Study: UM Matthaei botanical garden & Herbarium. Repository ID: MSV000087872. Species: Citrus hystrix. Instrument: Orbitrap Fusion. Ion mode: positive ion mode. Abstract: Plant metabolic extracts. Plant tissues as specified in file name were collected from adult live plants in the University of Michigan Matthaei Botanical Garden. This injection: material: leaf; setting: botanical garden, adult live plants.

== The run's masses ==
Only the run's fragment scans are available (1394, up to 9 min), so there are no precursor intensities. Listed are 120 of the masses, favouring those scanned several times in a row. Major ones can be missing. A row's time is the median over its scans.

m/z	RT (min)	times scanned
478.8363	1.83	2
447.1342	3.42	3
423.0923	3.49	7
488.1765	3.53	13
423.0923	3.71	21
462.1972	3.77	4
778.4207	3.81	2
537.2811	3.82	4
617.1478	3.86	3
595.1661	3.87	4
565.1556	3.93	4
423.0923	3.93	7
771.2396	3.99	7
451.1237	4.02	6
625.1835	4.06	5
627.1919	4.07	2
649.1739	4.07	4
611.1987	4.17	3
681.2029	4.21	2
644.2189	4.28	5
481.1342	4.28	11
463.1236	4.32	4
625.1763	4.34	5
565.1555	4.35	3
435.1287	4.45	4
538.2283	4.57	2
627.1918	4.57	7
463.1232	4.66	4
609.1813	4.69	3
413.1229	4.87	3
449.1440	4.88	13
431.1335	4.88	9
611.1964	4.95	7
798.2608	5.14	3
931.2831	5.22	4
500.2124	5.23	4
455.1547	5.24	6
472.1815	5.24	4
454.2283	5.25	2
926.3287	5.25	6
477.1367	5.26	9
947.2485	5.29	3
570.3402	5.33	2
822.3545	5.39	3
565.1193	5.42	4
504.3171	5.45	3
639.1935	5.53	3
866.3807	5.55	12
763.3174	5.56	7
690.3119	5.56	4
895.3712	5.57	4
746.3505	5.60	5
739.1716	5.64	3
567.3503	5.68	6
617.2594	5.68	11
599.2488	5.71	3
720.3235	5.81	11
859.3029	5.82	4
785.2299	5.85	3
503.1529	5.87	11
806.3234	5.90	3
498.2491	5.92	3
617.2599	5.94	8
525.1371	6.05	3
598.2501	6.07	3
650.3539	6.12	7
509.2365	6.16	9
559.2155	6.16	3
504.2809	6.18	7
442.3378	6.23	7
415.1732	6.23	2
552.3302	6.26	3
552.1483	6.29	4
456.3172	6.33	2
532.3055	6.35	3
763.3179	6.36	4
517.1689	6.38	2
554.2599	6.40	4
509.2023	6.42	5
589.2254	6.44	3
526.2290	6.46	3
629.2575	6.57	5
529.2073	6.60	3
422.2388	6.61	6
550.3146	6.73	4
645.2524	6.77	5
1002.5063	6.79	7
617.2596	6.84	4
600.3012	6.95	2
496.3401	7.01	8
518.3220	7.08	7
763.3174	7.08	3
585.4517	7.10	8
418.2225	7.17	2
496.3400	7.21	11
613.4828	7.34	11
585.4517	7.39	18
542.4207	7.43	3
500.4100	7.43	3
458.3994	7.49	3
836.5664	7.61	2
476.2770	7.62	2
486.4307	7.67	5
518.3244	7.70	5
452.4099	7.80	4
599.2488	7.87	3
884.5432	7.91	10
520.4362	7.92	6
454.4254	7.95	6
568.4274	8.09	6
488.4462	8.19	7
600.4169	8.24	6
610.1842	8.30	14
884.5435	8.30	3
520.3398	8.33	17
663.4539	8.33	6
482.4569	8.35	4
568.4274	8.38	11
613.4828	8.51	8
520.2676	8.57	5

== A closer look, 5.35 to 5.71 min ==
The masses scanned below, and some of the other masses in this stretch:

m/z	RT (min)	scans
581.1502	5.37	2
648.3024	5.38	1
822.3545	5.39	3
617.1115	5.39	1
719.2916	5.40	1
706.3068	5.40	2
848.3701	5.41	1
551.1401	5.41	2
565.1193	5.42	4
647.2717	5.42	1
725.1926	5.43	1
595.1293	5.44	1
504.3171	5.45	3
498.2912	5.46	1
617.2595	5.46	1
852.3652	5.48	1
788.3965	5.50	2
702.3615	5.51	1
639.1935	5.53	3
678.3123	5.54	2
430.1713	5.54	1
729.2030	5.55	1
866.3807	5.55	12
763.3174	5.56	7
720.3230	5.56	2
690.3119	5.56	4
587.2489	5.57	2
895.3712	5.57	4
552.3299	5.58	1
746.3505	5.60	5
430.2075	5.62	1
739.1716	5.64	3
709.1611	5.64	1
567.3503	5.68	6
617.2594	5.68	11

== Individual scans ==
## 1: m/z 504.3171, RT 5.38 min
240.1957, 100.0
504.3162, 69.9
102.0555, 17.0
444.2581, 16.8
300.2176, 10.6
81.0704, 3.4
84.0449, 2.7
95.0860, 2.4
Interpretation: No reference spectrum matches. Candidate ion formulas, none certain: C25H46NO9+ 0.86. Under C25H46NO9+: assigned product ions: 444.2581 C22H38NO8+, 300.2176 C16H30NO4+, 240.1957 C14H26NO2+.

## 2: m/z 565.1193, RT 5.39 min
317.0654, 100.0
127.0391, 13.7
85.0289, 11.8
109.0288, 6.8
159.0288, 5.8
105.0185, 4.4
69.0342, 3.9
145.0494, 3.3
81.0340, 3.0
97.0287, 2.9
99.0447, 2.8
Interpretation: Isorhamnetin 3-(6''-malonylglucoside), COc1cc(-c2oc3cc(O)cc(O)c3c(=O)c2OC2OC(COC(=O)CC(=O)O)C(O)C(O)C2O)ccc1O or a close isomer (C25H24O15, [M+H]+). Class: Flavonoids.
Structure candidates for C25H24O15 [M+H]+, most likely first:
Isorhamnetin 3-(6''-malonylglucoside), COc1cc(-c2oc3cc(O)cc(O)c3c(=O)c2OC2OC(COC(=O)CC(=O)O)C(O)C(O)C2O)ccc1O, p=0.48
other, p=0.52
Peaks:
85.0289 = C4H5O2+
105.0185 = C3H5O4+
109.0288 = C6H5O2+
127.0391 = C6H7O3+
159.0288 = C6H7O5+
317.0654 = C16H13O7+

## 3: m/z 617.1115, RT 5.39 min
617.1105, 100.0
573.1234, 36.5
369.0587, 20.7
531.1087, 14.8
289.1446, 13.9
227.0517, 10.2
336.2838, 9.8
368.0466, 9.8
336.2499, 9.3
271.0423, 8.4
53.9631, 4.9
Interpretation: Ion C26H26NaO16+, likely [M+Na]+ of C26H26O16; structure open.
Structure candidates for C26H26O16 [M+Na]+, most likely first:
COc1cc(-c2oc3cc(O)cc(O)c3c(=O)c2OC2OC(COC(=O)CC(=O)O)C(O)C(O)C2O)cc(OC)c1O (in silico), p=0.14
other, p=0.86
Peaks:
271.0423 = C9H12NaO8+
289.1446 = C17H21O4+
369.0587 = C17H14NaO8+
573.1234 = C25H26NaO14+
617.1105 = precursor

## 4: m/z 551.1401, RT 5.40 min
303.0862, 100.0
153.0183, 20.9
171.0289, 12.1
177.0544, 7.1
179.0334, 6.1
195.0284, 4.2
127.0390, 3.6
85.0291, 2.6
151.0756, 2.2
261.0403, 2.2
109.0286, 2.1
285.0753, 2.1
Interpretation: Ion C25H27O14+, likely [M+H]+ of C25H26O14; structure open.
Structure candidates for C25H26O14 [M+H]+, most likely first:
COc1ccc(C2CC(=O)c3c(O)cc(OC4OC(COC(=O)CC(=O)O)C(O)C(O)C4O)cc3O2)cc1O (in silico), p=0.19
other, p=0.81
Peaks:
153.0183 = C7H5O4+
171.0289 = C7H7O5+
177.0544 = C10H9O3+
179.0334 = C9H7O4+
195.0284 = C9H7O5+
303.0862 = C16H15O6+

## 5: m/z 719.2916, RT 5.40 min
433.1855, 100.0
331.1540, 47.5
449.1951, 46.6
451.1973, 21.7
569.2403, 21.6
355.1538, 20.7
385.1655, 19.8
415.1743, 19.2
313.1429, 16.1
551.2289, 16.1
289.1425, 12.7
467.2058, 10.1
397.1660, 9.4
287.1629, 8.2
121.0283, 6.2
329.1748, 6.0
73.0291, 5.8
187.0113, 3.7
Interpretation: Ion formula probably C36H47O15+.
Peaks:
73.0291 = C3H5O2+
121.0283 = C7H5O2+
313.1429 = C19H21O4+
329.1748 = C20H25O4+
331.1540 = C19H23O5+
355.1538 = C21H23O5+
385.1655 = C22H25O6+
397.1660 = C23H25O6+
415.1743 = C23H27O7+
433.1855 = C23H29O8+
449.1951 = C27H29O6+
451.1973 = C23H31O9+
467.2058 = C27H31O7+
551.2289 = C31H35O9+
569.2403 = C31H37O10+

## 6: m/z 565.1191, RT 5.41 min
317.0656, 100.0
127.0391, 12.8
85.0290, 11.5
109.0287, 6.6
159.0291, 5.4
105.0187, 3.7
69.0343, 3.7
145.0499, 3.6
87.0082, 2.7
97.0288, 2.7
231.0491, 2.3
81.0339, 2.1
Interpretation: Isorhamnetin 3-(6''-malonylglucoside), COc1cc(-c2oc3cc(O)cc(O)c3c(=O)c2OC2OC(COC(=O)CC(=O)O)C(O)C(O)C2O)ccc1O or a close isomer (C25H24O15, [M+H]+).
Structure candidates for C25H24O15 [M+H]+, most likely first:
Isorhamnetin 3-(6''-malonylglucoside), COc1cc(-c2oc3cc(O)cc(O)c3c(=O)c2OC2OC(COC(=O)CC(=O)O)C(O)C(O)C2O)ccc1O, p=0.49
other, p=0.51
Peaks:
85.0290 = C4H5O2+
109.0287 = C6H5O2+
127.0391 = C6H7O3+
159.0291 = C6H7O5+
317.0656 = C16H13O7+

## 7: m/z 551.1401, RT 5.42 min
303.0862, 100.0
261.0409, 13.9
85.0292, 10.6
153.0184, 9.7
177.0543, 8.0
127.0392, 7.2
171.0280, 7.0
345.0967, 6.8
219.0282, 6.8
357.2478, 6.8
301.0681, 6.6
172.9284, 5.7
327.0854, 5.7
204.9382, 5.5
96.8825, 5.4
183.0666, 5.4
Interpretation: Ion C25H27O14+, likely [M+H]+ of C25H26O14; structure open.
Structure candidates for C25H26O14 [M+H]+, most likely first:
COc1ccc(C2CC(=O)c3c(O)cc(OC4OC(COC(=O)CC(=O)O)C(O)C(O)C4O)cc3O2)cc1O (in silico), p=0.19
other, p=0.81
Peaks:
85.0292 = C4H5O2+
127.0392 = C6H7O3+
153.0184 = C7H5O4+
171.0280 = C7H7O5+
177.0543 = C10H9O3+
219.0282 = C11H7O5+
303.0862 = C16H15O6+
345.0967 = C18H17O7+

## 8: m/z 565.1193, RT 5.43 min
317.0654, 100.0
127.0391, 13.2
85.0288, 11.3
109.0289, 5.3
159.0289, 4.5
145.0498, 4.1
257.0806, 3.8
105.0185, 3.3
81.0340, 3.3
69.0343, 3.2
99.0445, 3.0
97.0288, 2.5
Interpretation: Isorhamnetin 3-(6''-malonylglucoside), COc1cc(-c2oc3cc(O)cc(O)c3c(=O)c2OC2OC(COC(=O)CC(=O)O)C(O)C(O)C2O)ccc1O or a close isomer (C25H24O15, [M+H]+).
Structure candidates for C25H24O15 [M+H]+, most likely first:
Isorhamnetin 3-(6''-malonylglucoside), COc1cc(-c2oc3cc(O)cc(O)c3c(=O)c2OC2OC(COC(=O)CC(=O)O)C(O)C(O)C2O)ccc1O, p=0.48
other, p=0.52
Peaks:
85.0288 = C4H5O2+
109.0289 = C6H5O2+
127.0391 = C6H7O3+
145.0498 = C6H9O4+
159.0289 = C6H7O5+
317.0654 = C16H13O7+

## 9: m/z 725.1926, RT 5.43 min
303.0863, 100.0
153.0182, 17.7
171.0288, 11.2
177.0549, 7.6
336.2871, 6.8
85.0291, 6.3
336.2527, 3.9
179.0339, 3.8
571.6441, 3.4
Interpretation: Ion formula probably C32H37O19+.
Peaks:
85.0291 = C4H5O2+
153.0182 = C7H5O4+
171.0288 = C7H7O5+
177.0549 = C10H9O3+
303.0863 = C16H15O6+

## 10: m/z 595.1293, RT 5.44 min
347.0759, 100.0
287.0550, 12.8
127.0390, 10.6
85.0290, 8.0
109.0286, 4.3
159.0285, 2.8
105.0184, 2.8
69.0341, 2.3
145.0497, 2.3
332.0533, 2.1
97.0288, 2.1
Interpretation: Appears at about the same time as scan 3, and the two masses fit one molecule, C26H26O16, as [M+Na]+ there and [M+H]+ here. The ion is then C26H27O16+.
Peaks:
85.0290 = C4H5O2+
109.0286 = C6H5O2+
127.0390 = C6H7O3+
287.0550 = C15H11O6+
347.0759 = C17H15O8+

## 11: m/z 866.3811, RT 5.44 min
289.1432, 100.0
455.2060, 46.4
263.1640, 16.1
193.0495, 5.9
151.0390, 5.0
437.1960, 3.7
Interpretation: Ion formula probably C42H60NO18+.
Peaks:
151.0390 = C8H7O3+
193.0495 = C10H9O4+
263.1640 = C16H23O3+
289.1432 = C17H21O4+
455.2060 = C26H31O7+

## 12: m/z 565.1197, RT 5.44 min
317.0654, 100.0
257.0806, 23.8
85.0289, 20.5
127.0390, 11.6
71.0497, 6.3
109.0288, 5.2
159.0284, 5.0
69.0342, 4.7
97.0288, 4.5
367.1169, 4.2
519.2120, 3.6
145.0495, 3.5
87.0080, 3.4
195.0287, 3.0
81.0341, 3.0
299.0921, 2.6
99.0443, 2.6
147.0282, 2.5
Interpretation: [M+H]+ of C25H24O15; probably Isorhamnetin 3-(6''-malonylglucoside), COc1cc(-c2oc3cc(O)cc(O)c3c(=O)c2OC2OC(COC(=O)CC(=O)O)C(O)C(O)C2O)ccc1O or a near isomer.
Structure candidates for C25H24O15 [M+H]+, most likely first:
Isorhamnetin 3-(6''-malonylglucoside), COc1cc(-c2oc3cc(O)cc(O)c3c(=O)c2OC2OC(COC(=O)CC(=O)O)C(O)C(O)C2O)ccc1O, p=0.47
other, p=0.53
Peaks:
69.0342 = C4H5O+
71.0497 = C4H7O+
85.0289 = C4H5O2+
97.0288 = C5H5O2+
109.0288 = C6H5O2+
127.0390 = C6H7O3+
159.0284 = C6H7O5+
257.0806 = C15H13O4+
317.0654 = C16H13O7+
367.1169 = C21H19O6+

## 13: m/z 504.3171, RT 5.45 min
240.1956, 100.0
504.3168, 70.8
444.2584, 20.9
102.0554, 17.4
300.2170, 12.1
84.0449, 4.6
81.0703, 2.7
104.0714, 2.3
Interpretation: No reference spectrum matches. Candidate ion formulas, none certain: C25H46NO9+ 0.86. Under C25H46NO9+: fragment formulas: 444.2584 C22H38NO8+, 300.2170 C16H30NO4+, 240.1956 C14H26NO2+.

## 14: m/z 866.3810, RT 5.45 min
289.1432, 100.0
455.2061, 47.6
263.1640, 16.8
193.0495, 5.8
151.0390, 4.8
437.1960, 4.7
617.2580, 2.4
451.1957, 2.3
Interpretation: Ion formula probably C42H60NO18+.
Peaks:
151.0390 = C8H7O3+
193.0495 = C10H9O4+
263.1640 = C16H23O3+
289.1432 = C17H21O4+
437.1960 = C26H29O6+
455.2061 = C26H31O7+

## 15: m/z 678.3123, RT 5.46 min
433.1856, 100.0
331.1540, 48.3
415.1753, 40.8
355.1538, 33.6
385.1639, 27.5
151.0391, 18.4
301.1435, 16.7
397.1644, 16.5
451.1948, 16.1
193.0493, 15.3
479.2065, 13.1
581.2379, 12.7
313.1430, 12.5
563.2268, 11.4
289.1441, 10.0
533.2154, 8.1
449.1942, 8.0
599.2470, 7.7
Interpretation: Ion formula probably C34H48NO13+. This ion alone may not settle the call.
Peaks:
151.0391 = C8H7O3+
193.0493 = C10H9O4+
289.1441 = C17H21O4+
301.1435 = C18H21O4+
313.1430 = C19H21O4+
331.1540 = C19H23O5+
355.1538 = C21H23O5+
385.1639 = C22H25O6+
397.1644 = C23H25O6+
415.1753 = C23H27O7+
433.1856 = C23H29O8+
563.2268 = C32H35O9+
581.2379 = C32H37O10+

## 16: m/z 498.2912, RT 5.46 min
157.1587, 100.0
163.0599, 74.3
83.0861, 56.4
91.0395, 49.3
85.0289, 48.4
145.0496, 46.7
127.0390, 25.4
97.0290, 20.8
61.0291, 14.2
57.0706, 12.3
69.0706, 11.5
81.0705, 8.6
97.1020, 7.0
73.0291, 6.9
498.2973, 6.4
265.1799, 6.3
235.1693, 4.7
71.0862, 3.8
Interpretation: Ion C22H44NO11+, likely [M+NH4]+ of C22H40O11; structure open.
Structure candidates for C22H40O11 [M+NH4]+, most likely first:
CC(C)=CCCC(C)CCOC1OC(CO)C(OC2OC(CO)C(O)C(O)C2O)C(O)C1O, p=0.08
CC1CCC(C(C)C)C(OC2OC(CO)C(O)C(O)C2OC2OC(CO)C(O)C(O)C2O)C1, p=0.04
other, p=0.88
Peaks:
57.0706 = C4H9+
61.0291 = C2H5O2+
69.0706 = C5H9+
73.0291 = C3H5O2+
81.0705 = C6H9+
83.0861 = C6H11+
85.0289 = C4H5O2+
91.0395 = C3H7O3+
97.0290 = C5H5O2+
97.1020 = C7H13+
127.0390 = C6H7O3+
145.0496 = C6H9O4+
157.1587 = C10H21O+
163.0599 = C6H11O5+
235.1693 = C15H23O2+
265.1799 = C16H25O3+

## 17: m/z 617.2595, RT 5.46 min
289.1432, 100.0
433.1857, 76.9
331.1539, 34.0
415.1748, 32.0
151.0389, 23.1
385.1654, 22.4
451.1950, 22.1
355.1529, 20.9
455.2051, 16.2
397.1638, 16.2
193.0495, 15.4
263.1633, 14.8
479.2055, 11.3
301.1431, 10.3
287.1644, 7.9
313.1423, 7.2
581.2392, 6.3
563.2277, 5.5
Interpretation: Ion C32H41O12+, likely [M+H]+ of C32H40O12; structure open.
Peaks:
151.0389 = C8H7O3+
193.0495 = C10H9O4+
287.1644 = C18H23O3+
289.1432 = C17H21O4+
301.1431 = C18H21O4+
331.1539 = C19H23O5+
385.1654 = C22H25O6+
397.1638 = C23H25O6+
415.1748 = C23H27O7+
433.1857 = C23H29O8+
479.2055 = C28H31O7+
563.2277 = C32H35O9+
581.2392 = C32H37O10+

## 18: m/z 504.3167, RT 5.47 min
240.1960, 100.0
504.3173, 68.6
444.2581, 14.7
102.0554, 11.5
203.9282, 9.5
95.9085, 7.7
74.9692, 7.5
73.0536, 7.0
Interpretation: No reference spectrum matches. Candidate ion formulas, none certain: C25H46NO9+ 0.50. Under C25H46NO9+: assigned ions: 444.2581 C22H38NO8+, 240.1960 C14H26NO2+.

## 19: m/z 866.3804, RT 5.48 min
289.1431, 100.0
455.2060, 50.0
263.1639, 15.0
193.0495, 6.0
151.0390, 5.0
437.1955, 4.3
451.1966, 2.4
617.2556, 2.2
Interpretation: Ion formula probably C42H60NO18+.
Peaks:
151.0390 = C8H7O3+
193.0495 = C10H9O4+
263.1639 = C16H23O3+
289.1431 = C17H21O4+
437.1955 = C26H29O6+
455.2060 = C26H31O7+

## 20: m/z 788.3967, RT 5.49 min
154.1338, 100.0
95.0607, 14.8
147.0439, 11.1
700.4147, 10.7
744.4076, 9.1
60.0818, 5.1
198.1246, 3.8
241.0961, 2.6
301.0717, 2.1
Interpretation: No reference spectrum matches. Formula: undetermined. By mass alone: 154.1338 C8H16N3+, 95.0607 C5H7N2+.

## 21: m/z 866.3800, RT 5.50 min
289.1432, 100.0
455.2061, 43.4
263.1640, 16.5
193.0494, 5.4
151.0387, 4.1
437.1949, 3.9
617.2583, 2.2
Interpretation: Ion formula probably C42H60NO18+.
Peaks:
151.0387 = C8H7O3+
193.0494 = C10H9O4+
263.1640 = C16H23O3+
289.1432 = C17H21O4+
455.2061 = C26H31O7+

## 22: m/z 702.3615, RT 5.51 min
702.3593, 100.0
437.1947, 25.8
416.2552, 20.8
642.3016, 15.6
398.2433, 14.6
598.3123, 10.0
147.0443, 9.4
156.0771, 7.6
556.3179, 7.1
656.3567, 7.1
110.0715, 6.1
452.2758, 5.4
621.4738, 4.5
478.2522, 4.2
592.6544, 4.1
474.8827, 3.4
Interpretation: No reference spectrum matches. Formula: undetermined. Neutral losses: CH2O2 to 656.3567. By mass alone: 156.0771 C6H10N3O2+, 110.0715 C5H8N3+.

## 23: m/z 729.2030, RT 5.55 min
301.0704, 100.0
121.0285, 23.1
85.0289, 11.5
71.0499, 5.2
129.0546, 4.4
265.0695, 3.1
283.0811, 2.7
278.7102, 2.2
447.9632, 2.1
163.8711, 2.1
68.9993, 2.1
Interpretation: Ion formula probably C35H37O17+.
Peaks:
71.0499 = C4H7O+
85.0289 = C4H5O2+
121.0285 = C7H5O2+
129.0546 = C6H9O3+
301.0704 = C16H13O6+

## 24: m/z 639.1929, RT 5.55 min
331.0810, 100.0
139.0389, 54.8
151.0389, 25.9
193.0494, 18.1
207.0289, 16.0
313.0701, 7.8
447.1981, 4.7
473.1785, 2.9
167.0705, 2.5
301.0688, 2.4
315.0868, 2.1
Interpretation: Ion C29H35O16+, likely [M+H]+ of C29H34O16; structure open. A better scan would help confirm this.
Peaks:
139.0389 = C7H7O3+
151.0389 = C8H7O3+
193.0494 = C10H9O4+
207.0289 = C10H7O5+
313.0701 = C17H13O6+
331.0810 = C17H15O7+

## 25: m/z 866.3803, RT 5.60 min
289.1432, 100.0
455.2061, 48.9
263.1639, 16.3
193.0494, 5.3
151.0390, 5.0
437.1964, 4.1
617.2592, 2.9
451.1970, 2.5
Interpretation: Ion formula probably C42H60NO18+.
Peaks:
151.0390 = C8H7O3+
193.0494 = C10H9O4+
263.1639 = C16H23O3+
289.1432 = C17H21O4+
437.1964 = C26H29O6+
455.2061 = C26H31O7+

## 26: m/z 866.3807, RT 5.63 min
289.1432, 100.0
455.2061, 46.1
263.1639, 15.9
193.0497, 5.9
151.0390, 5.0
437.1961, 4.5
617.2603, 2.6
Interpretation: Ion formula probably C42H60NO18+.
Peaks:
151.0390 = C8H7O3+
193.0497 = C10H9O4+
263.1639 = C16H23O3+
289.1432 = C17H21O4+
437.1961 = C26H29O6+
455.2061 = C26H31O7+

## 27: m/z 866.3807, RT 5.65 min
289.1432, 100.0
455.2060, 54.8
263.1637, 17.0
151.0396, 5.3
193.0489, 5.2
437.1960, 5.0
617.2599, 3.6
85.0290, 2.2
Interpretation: Ion formula probably C42H60NO18+.
Peaks:
151.0396 = C8H7O3+
193.0489 = C10H9O4+
263.1637 = C16H23O3+
289.1432 = C17H21O4+
437.1960 = C26H29O6+
455.2060 = C26H31O7+

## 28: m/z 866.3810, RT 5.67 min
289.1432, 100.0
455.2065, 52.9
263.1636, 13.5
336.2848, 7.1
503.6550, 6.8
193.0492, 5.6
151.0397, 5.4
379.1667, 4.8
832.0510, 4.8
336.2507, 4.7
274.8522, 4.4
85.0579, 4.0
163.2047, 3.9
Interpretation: Ion formula probably C42H60NO18+.
Peaks:
151.0397 = C8H7O3+
193.0492 = C10H9O4+
263.1636 = C16H23O3+
289.1432 = C17H21O4+
455.2065 = C26H31O7+

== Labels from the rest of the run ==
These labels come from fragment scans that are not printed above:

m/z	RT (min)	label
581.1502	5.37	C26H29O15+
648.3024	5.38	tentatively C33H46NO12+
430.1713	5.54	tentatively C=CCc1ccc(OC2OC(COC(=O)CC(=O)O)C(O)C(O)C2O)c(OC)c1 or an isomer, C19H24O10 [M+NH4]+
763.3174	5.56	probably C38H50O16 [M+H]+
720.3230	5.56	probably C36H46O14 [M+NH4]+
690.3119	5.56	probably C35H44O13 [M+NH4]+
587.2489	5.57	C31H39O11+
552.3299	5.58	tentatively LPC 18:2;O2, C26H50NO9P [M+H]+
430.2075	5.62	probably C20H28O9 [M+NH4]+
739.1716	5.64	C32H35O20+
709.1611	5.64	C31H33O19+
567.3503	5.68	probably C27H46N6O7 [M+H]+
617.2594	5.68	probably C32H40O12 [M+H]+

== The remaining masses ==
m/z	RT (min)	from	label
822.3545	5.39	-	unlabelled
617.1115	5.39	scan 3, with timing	probably [M+Na]+ of the molecule that gives 595.1293 (C26H26O16)
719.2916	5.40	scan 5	tentatively C36H47O15+
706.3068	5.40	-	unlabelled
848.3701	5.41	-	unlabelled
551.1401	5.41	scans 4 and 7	probably C25H26O14 [M+H]+
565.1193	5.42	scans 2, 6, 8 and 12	Isorhamnetin 3-(6''-malonylglucoside) or an isomer, C25H24O15 [M+H]+
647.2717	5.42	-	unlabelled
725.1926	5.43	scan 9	tentatively C32H37O19+
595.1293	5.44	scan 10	probably C26H26O16 [M+H]+
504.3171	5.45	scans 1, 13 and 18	unlabelled
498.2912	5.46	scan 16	probably C22H40O11 [M+NH4]+
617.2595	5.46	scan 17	probably C32H40O12 [M+H]+
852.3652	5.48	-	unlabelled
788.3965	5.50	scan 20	unlabelled
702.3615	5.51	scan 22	unlabelled
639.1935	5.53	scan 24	probably C29H34O16 [M+H]+
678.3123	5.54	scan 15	tentatively C34H48NO13+
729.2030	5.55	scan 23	tentatively C35H37O17+
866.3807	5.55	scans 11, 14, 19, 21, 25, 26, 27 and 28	tentatively C42H60NO18+
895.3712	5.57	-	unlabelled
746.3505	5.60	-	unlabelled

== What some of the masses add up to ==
- At 5.44 min, 2 masses probably come from one molecule, C26H26O16: 595.1293 [M+H]+ and 617.1115 [M+Na]+.